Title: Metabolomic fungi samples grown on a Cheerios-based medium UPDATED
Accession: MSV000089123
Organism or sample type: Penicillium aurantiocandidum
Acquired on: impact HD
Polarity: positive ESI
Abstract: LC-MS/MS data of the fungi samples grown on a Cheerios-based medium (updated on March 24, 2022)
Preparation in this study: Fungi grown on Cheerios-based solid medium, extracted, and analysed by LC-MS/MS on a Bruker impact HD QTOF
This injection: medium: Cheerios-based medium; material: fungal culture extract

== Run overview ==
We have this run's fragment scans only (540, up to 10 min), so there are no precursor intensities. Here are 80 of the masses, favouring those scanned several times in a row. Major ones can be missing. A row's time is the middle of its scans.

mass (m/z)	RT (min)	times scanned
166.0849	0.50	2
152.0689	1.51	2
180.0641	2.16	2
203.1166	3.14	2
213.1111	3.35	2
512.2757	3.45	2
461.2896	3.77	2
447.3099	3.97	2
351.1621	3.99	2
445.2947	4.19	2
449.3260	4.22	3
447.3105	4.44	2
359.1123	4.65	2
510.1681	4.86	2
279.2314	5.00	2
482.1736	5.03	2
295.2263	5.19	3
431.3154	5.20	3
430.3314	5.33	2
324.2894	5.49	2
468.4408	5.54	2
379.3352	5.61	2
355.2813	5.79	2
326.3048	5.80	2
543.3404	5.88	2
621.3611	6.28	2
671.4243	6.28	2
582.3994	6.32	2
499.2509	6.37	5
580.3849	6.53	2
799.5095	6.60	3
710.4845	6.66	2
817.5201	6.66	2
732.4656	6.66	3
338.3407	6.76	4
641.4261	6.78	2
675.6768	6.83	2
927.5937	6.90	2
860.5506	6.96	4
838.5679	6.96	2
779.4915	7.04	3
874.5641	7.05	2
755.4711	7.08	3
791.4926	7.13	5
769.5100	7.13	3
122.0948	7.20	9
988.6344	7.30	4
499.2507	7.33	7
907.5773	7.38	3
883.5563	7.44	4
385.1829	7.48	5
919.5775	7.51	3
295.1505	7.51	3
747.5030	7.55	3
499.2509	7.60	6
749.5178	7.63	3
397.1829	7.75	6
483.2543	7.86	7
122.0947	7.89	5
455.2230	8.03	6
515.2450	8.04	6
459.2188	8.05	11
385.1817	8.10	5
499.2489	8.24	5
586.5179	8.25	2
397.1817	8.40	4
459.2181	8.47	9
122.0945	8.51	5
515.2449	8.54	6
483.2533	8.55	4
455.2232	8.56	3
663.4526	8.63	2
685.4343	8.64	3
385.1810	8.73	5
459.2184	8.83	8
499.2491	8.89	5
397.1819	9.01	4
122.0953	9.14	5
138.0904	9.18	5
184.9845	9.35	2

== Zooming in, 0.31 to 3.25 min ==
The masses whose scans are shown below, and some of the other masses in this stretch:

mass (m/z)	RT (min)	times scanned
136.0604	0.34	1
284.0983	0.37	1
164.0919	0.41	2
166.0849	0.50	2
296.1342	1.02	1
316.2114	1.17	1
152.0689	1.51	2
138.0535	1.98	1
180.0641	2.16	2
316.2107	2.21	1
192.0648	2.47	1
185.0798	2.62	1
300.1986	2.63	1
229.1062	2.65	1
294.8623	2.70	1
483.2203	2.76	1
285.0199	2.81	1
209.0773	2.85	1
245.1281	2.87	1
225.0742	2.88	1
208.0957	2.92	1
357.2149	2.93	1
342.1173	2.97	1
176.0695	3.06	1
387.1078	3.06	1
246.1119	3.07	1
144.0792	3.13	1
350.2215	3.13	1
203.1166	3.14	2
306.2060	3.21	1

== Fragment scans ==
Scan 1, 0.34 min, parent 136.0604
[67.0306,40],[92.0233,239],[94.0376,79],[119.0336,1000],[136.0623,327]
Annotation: Ion formula C5H6N5+; adduct and structure open. Confidence 1.00. Likely class: Imidazopyrimidines.
Peak formulas, by exact mass: 92.0233 C4H2N3+ loss of CH4N2; 119.0336 C5H3N4+ loss of NH3

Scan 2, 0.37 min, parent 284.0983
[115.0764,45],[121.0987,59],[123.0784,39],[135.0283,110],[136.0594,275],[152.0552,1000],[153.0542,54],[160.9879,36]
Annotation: C10H14N5O5+; most likely C10H13N5O5 as [M+H]+. No structure assigned. Confidence 0.94. Likely class: Purine nucleosides.
Peak formulas, by exact mass: 136.0594 C4H10NO4+ loss of C6H4N4O; 152.0552 C5H6N5O+ loss of C5H8O4
Possible structures for C10H13N5O5 [M+H]+ (probability): Guanosine, Nc1nc2c(ncn2C2OC(CO)C(O)C2O)c(=O)[nH]1: 0.41; other: 0.59

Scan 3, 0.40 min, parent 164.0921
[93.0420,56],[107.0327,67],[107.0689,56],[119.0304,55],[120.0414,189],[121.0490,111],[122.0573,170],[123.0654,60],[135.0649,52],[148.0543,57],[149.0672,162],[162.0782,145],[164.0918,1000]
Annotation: C7H9N5, [M+H]+: 6-dimethylaminopurine or an isomer (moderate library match). CN(C)c1ncnc2nc[nH]c12. (Imidazopyrimidines).
Peak formulas, by exact mass: 120.0414 C5H4N4+•; 121.0490 C5H5N4+ loss of C2H5N; 122.0573 C5H6N4+•; 149.0672 C6H7N5+•; 164.0918 C7H10N5+ (precursor)

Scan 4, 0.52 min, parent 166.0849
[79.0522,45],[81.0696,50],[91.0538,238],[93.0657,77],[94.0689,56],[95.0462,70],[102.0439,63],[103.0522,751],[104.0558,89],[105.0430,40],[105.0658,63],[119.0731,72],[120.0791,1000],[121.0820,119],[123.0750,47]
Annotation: Putatively Phenylalanine (C9H11NO2, [M+H]+): NC(Cc1ccccc1)C(=O)O. Compound class: Carboxylic acids and derivatives.
Peak formulas, by exact mass: 91.0538 C7H7+ benzyl/tropylium; 103.0522 C8H7+ loss of CH5NO2; 120.0791 C8H10N+ phenylalanine immonium

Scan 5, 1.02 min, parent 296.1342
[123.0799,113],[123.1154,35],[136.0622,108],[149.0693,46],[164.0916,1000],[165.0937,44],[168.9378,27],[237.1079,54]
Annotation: Tentatively N6,N6-Dimethyladenosine, CN(C)c1ncnc2c1ncn2C1OC(CO)C(O)C1O or a related isomer (C12H17N5O4, [M+H]+). Confidence 0.63. Likely class: Purine nucleosides.
Peak formulas, by exact mass: 136.0622 C7H8N2O+•; 149.0693 C8H9N2O+ loss of C4H9N3O3; 164.0916 C7H10N5+ loss of C5H8O4

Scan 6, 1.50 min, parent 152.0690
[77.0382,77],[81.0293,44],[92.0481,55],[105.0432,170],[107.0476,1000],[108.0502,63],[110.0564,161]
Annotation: Ion formula C8H10NO2+; adduct and structure open. Confidence 0.94.
Peak formulas, by exact mass: 77.0382 C6H5+ loss of C2H5NO2; 92.0481 C6H6N+ loss of C2H4O2; 107.0476 C7H7O+ loss of CH3NO

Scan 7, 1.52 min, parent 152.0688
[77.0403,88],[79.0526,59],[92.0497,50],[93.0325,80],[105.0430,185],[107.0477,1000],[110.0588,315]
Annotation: C8H10NO2+; most likely C8H9NO2 as [M+H]+. No structure assigned. Confidence 0.83.
Peak formulas, by exact mass: 79.0526 C6H7+ loss of C2H3NO2; 93.0325 C6H5O+ loss of C2H5NO; 107.0477 C7H7O+ loss of CH3NO; 110.0588 C6H8NO+ loss of C2H2O
Possible structures for C8H9NO2 [M+H]+ (probability): 4-(Aminomethyl)benzoic acid, NCc1ccc(C(=O)O)cc1: 0.10; 2-(4-aminooxyphenyl)acetaldehyde, NOc1ccc(CC=O)cc1: 0.04; other: 0.86

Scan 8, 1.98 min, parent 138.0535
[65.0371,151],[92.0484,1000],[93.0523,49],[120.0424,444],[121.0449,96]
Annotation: Ion formula C7H8NO2+; adduct and structure open. Confidence 1.00. Likely class: Benzene and substituted derivatives.
Peak formulas, by exact mass: 65.0371 C5H5+ loss of C2H3NO2; 92.0484 C6H6N+ loss of CH2O2; 120.0424 C7H6NO+ loss of H2O

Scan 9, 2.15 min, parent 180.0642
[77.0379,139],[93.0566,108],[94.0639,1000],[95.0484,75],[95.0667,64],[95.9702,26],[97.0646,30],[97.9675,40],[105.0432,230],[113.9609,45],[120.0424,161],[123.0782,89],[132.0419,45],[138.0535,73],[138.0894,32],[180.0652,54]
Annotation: Level 3: C9H9NO3 | [M+H]+ | 4-Acetamidobenzoic acid or isomer | CC(=O)Nc1ccc(C(=O)O)cc1. Belongs to Benzene and substituted derivatives.
Peak formulas, by exact mass: 77.0379 C6H5+ loss of C3H5NO3; 93.0566 C6H7N+•; 94.0639 C6H8N+ loss of C3H2O3; 120.0424 C7H6NO+ loss of C2H4O2; 138.0535 C7H8NO2+ loss of C2H2O; 180.0652 C9H10NO3+ (precursor)

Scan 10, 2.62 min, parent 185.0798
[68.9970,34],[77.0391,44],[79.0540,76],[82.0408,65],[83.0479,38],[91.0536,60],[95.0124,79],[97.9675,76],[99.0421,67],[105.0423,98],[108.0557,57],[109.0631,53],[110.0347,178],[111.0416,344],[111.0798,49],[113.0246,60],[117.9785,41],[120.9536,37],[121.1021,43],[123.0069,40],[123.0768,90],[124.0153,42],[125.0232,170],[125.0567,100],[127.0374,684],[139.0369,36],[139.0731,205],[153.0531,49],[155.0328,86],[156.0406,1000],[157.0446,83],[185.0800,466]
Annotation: Ion formula C9H13O4+; adduct and structure open. Confidence 0.97.
Peak formulas, by exact mass: 79.0540 C6H7+ loss of C3H6O4; 91.0536 C7H7+ loss of C2H6O4; 95.0124 C5H3O2+ loss of C4H10O2; 99.0421 C5H7O2+ loss of C4H6O2; 109.0631 C7H9O+ loss of C2H4O3; 110.0347 C6H6O2+•; 111.0798 C7H11O+ loss of C2H2O3; 127.0374 C6H7O3+ loss of C3H6O; 139.0731 C8H11O2+ loss of CH2O2; 153.0531 C8H9O3+ loss of CH4O; 155.0328 C7H7O4+ loss of C2H6; 156.0406 C7H8O4+•; 185.0800 C9H13O4+ (precursor)

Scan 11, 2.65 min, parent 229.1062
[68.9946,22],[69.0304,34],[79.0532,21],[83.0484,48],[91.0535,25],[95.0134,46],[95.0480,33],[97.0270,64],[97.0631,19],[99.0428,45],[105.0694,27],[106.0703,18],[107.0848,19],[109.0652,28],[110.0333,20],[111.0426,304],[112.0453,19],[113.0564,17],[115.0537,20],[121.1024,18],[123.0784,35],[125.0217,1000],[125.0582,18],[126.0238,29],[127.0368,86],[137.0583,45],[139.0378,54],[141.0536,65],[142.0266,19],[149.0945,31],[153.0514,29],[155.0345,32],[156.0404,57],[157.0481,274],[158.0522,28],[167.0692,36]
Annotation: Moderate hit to LL-P880gamma, O=c1cc(OC)cc(C(O)C(O)CCC)o1; C11H16O5 as [M+H]+. The formula is firmer than the structure. Belongs to Organoheterocyclic compounds / Pyrans.
Peak formulas, by exact mass: 95.0480 C6H7O+ loss of C5H10O4; 97.0270 C5H5O2+ loss of C6H12O3; 99.0428 C5H7O2+ loss of C6H10O3; 111.0426 C6H7O2+ loss of C5H10O3; 115.0537 C9H7+; 125.0217 C6H5O3+ loss of C5H12O2; 127.0368 C6H7O3+ loss of C5H10O2; 137.0583 C8H9O2+ loss of C3H8O3; 139.0378 C7H7O3+ loss of C4H10O2; 141.0536 C7H9O3+ loss of C4H8O2; 157.0481 C7H9O4+ loss of C4H8O

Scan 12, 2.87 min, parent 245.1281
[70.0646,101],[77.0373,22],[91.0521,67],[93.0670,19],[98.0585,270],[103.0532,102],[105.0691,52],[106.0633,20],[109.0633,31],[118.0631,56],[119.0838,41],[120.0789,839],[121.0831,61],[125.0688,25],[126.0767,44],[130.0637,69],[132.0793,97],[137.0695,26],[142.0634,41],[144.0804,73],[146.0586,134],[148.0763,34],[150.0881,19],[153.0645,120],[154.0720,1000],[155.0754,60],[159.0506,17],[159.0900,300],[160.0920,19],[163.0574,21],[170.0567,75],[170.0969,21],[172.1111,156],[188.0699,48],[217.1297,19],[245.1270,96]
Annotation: Ion formula C14H17N2O2+; adduct and structure open. Confidence 1.00. Likely class: Carboxylic acids and derivatives.
Peak formulas, by exact mass: 70.0646 C4H8N+ loss of C10H9NO2; 98.0585 C5H8NO+ loss of C9H9NO; 103.0532 C8H7+ loss of C6H10N2O2; 105.0691 C8H9+ loss of C6H8N2O2; 118.0631 C8H8N+ loss of C6H9NO2; 119.0838 C9H11+ loss of C5H6N2O2; 120.0789 C8H10N+ loss of C6H7NO2; 130.0637 C9H8N+ loss of C5H9NO2; 132.0793 C9H10N+ loss of C5H7NO2; 142.0634 C10H8N+ loss of C4H9NO2; 146.0586 C9H8NO+ loss of C5H9NO; 153.0645 C7H9N2O2+ loss of C7H8; 154.0720 C7H10N2O2+•; 159.0900 C10H11N2+ loss of C4H6O2; 172.1111 C12H14N+ loss of C2H3NO2; 245.1270 C14H17N2O2+ (precursor)

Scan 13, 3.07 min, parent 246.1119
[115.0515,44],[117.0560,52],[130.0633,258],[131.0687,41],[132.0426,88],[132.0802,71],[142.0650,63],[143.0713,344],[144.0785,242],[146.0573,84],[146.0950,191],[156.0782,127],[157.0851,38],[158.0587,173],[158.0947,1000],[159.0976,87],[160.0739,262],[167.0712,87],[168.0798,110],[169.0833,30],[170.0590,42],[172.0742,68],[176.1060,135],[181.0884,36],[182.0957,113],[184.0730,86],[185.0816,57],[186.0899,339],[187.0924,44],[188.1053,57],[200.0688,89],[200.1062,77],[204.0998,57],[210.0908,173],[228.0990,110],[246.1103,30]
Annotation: Ion formula C14H16NO3+; adduct and structure open. Confidence 1.00.
Peak formulas, by exact mass: 130.0633 C9H8N+ loss of C5H8O3; 132.0426 C8H6NO+ loss of C6H10O2; 132.0802 C9H10N+ loss of C5H6O3; 143.0713 C10H9N+•; 144.0785 C10H10N+ loss of C4H6O3; 146.0950 C10H12N+ loss of C4H4O3; 156.0782 C11H10N+ loss of C3H6O3; 158.0587 C10H8NO+ loss of C4H8O2; 158.0947 C11H12N+ loss of C3H4O3; 160.0739 C10H10NO+ loss of C4H6O2; 168.0798 C12H10N+ loss of C2H6O3; 170.0590 C11H8NO+ loss of C3H8O2; 172.0742 C11H10NO+ loss of C3H6O2; 176.1060 C11H14NO+ loss of C3H2O2; 186.0899 C12H12NO+ loss of C2H4O2; 188.1053 C12H14NO+ loss of C2H2O2; 200.0688 C12H10NO2+ loss of C2H6O; 204.0998 C12H14NO2+ loss of C2H2O; 228.0990 C14H14NO2+ loss of H2O; 246.1103 C14H16NO3+ (precursor)

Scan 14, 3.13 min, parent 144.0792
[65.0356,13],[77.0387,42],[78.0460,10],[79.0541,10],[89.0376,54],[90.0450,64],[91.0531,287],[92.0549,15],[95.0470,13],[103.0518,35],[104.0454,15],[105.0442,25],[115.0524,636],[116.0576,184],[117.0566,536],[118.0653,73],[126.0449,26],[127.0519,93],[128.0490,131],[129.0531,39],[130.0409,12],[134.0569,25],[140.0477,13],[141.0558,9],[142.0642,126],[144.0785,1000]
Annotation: Losses from the precursor: NH3 to 127.0519. Low-mass fragments fit 142.0642 C10H8N+, 128.0490 C9H6N+, 115.0524 C9H7+, 91.0531 C7H7+, 89.0376 C7H5+, 77.0387 C6H5+. Possible markers: 91.0531 (benzyl or tropylium).

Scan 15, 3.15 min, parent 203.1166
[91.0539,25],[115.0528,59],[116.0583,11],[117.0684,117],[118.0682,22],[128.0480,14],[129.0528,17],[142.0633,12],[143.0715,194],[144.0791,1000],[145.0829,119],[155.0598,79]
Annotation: N-Acetyltryptamine, C12H14N2O, [M+H]+, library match (level 2). SMILES CC(=O)NCCc1c[nH]c2ccccc12. (Organoheterocyclic compounds > Indoles and derivatives).
Peak formulas, by exact mass: 91.0539 C7H7+ loss of C5H8N2O; 115.0528 C9H7+ loss of C3H8N2O; 117.0684 C9H9+ loss of C3H6N2O; 128.0480 C9H6N+ loss of C3H9NO; 142.0633 C10H8N+ loss of C2H7NO; 143.0715 C10H9N+•; 144.0791 C10H10N+ from *CCc1c[nH]c2ccccc12; 155.0598 C10H7N2+

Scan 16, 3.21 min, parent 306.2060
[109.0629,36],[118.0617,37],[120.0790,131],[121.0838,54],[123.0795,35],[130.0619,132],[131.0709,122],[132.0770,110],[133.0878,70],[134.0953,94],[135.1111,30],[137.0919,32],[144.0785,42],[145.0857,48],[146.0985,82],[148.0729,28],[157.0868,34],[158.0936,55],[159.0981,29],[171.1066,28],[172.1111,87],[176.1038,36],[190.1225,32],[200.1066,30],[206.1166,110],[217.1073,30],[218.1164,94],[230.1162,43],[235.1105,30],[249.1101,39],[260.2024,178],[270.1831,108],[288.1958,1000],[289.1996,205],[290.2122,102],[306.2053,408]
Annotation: C18H28NO3+; most likely C18H27NO3 as [M+H]+. No structure assigned.

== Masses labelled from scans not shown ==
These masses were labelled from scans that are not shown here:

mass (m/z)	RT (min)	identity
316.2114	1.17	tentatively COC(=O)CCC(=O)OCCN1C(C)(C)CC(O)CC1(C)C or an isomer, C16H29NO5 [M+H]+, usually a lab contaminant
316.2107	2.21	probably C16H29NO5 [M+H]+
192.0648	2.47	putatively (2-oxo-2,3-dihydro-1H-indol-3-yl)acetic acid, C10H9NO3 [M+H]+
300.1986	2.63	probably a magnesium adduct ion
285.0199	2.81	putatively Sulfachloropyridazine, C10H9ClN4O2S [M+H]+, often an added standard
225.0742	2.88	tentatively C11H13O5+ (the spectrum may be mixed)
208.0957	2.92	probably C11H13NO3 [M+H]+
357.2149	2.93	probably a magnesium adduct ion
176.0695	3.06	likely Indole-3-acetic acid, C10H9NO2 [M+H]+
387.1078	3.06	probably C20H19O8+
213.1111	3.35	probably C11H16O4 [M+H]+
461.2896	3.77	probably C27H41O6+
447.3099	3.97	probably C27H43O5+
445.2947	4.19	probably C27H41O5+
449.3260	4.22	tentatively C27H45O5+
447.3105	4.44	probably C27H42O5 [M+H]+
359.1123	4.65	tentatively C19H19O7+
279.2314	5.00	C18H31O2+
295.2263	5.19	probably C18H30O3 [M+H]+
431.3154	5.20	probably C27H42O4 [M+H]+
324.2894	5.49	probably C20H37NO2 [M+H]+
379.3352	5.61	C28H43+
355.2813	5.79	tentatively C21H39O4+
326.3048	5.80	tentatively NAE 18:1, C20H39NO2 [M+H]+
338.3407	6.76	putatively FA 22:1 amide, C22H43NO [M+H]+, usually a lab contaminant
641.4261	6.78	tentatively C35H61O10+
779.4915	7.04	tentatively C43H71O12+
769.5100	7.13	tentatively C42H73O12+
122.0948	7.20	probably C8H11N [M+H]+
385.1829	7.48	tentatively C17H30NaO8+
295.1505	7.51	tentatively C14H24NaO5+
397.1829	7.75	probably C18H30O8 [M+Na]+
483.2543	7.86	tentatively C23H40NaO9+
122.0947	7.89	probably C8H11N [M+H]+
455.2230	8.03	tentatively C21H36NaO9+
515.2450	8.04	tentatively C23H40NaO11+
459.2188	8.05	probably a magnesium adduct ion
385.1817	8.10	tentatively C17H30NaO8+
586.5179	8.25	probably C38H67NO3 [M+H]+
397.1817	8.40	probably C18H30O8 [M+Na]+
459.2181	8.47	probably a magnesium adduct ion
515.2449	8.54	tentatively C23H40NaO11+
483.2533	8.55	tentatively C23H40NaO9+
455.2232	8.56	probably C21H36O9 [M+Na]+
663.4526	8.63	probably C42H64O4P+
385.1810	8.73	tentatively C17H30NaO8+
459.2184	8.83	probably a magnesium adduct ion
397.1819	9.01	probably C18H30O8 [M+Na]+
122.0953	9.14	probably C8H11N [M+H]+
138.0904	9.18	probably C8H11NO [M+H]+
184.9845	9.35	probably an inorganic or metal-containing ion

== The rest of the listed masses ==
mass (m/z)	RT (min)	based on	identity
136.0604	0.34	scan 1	C5H6N5+
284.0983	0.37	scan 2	probably C10H13N5O5 [M+H]+
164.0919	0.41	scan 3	tentatively 6-dimethylaminopurine or an isomer, C7H9N5 [M+H]+
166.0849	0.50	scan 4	putatively Phenylalanine, C9H11NO2 [M+H]+
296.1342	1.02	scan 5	tentatively N6,N6-Dimethyladenosine or an isomer, C12H17N5O4 [M+H]+
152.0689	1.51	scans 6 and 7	probably C8H9NO2 [M+H]+
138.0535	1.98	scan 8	C7H8NO2+
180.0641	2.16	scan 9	tentatively 4-Acetamidobenzoic acid or an isomer, C9H9NO3 [M+H]+
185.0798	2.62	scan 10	C9H13O4+
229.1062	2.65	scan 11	tentatively LL-P880gamma or an isomer, C11H16O5 [M+H]+
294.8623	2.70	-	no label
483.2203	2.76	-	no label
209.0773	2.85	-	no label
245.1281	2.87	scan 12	C14H17N2O2+
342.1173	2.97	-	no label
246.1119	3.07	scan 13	C14H16NO3+
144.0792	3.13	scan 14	no label
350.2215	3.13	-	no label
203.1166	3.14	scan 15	putatively N-Acetyltryptamine, C12H14N2O [M+H]+
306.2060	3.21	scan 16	probably C18H27NO3 [M+H]+
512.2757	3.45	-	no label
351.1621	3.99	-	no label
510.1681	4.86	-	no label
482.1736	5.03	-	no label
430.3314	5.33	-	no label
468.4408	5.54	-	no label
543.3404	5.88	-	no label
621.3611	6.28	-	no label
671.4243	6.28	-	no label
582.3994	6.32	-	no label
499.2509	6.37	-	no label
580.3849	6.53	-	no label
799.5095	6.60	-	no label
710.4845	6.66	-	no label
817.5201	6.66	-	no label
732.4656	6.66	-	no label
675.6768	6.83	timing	probably [2M+H]+ of the molecule that gives 338.3407 (putatively FA 22:1 amide), usually a lab contaminant
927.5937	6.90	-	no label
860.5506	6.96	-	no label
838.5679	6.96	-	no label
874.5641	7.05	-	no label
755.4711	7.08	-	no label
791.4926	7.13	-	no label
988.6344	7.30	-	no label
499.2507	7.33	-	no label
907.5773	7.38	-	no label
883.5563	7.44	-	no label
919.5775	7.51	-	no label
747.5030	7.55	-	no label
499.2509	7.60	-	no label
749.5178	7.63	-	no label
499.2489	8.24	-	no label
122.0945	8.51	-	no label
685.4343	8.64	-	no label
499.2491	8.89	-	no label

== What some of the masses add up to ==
- At 6.76 min, 2 masses probably come from one molecule, putatively FA 22:1 amide (C22H43NO), usually a lab contaminant: 338.3407 [M+H]+ and 675.6768 [2M+H]+.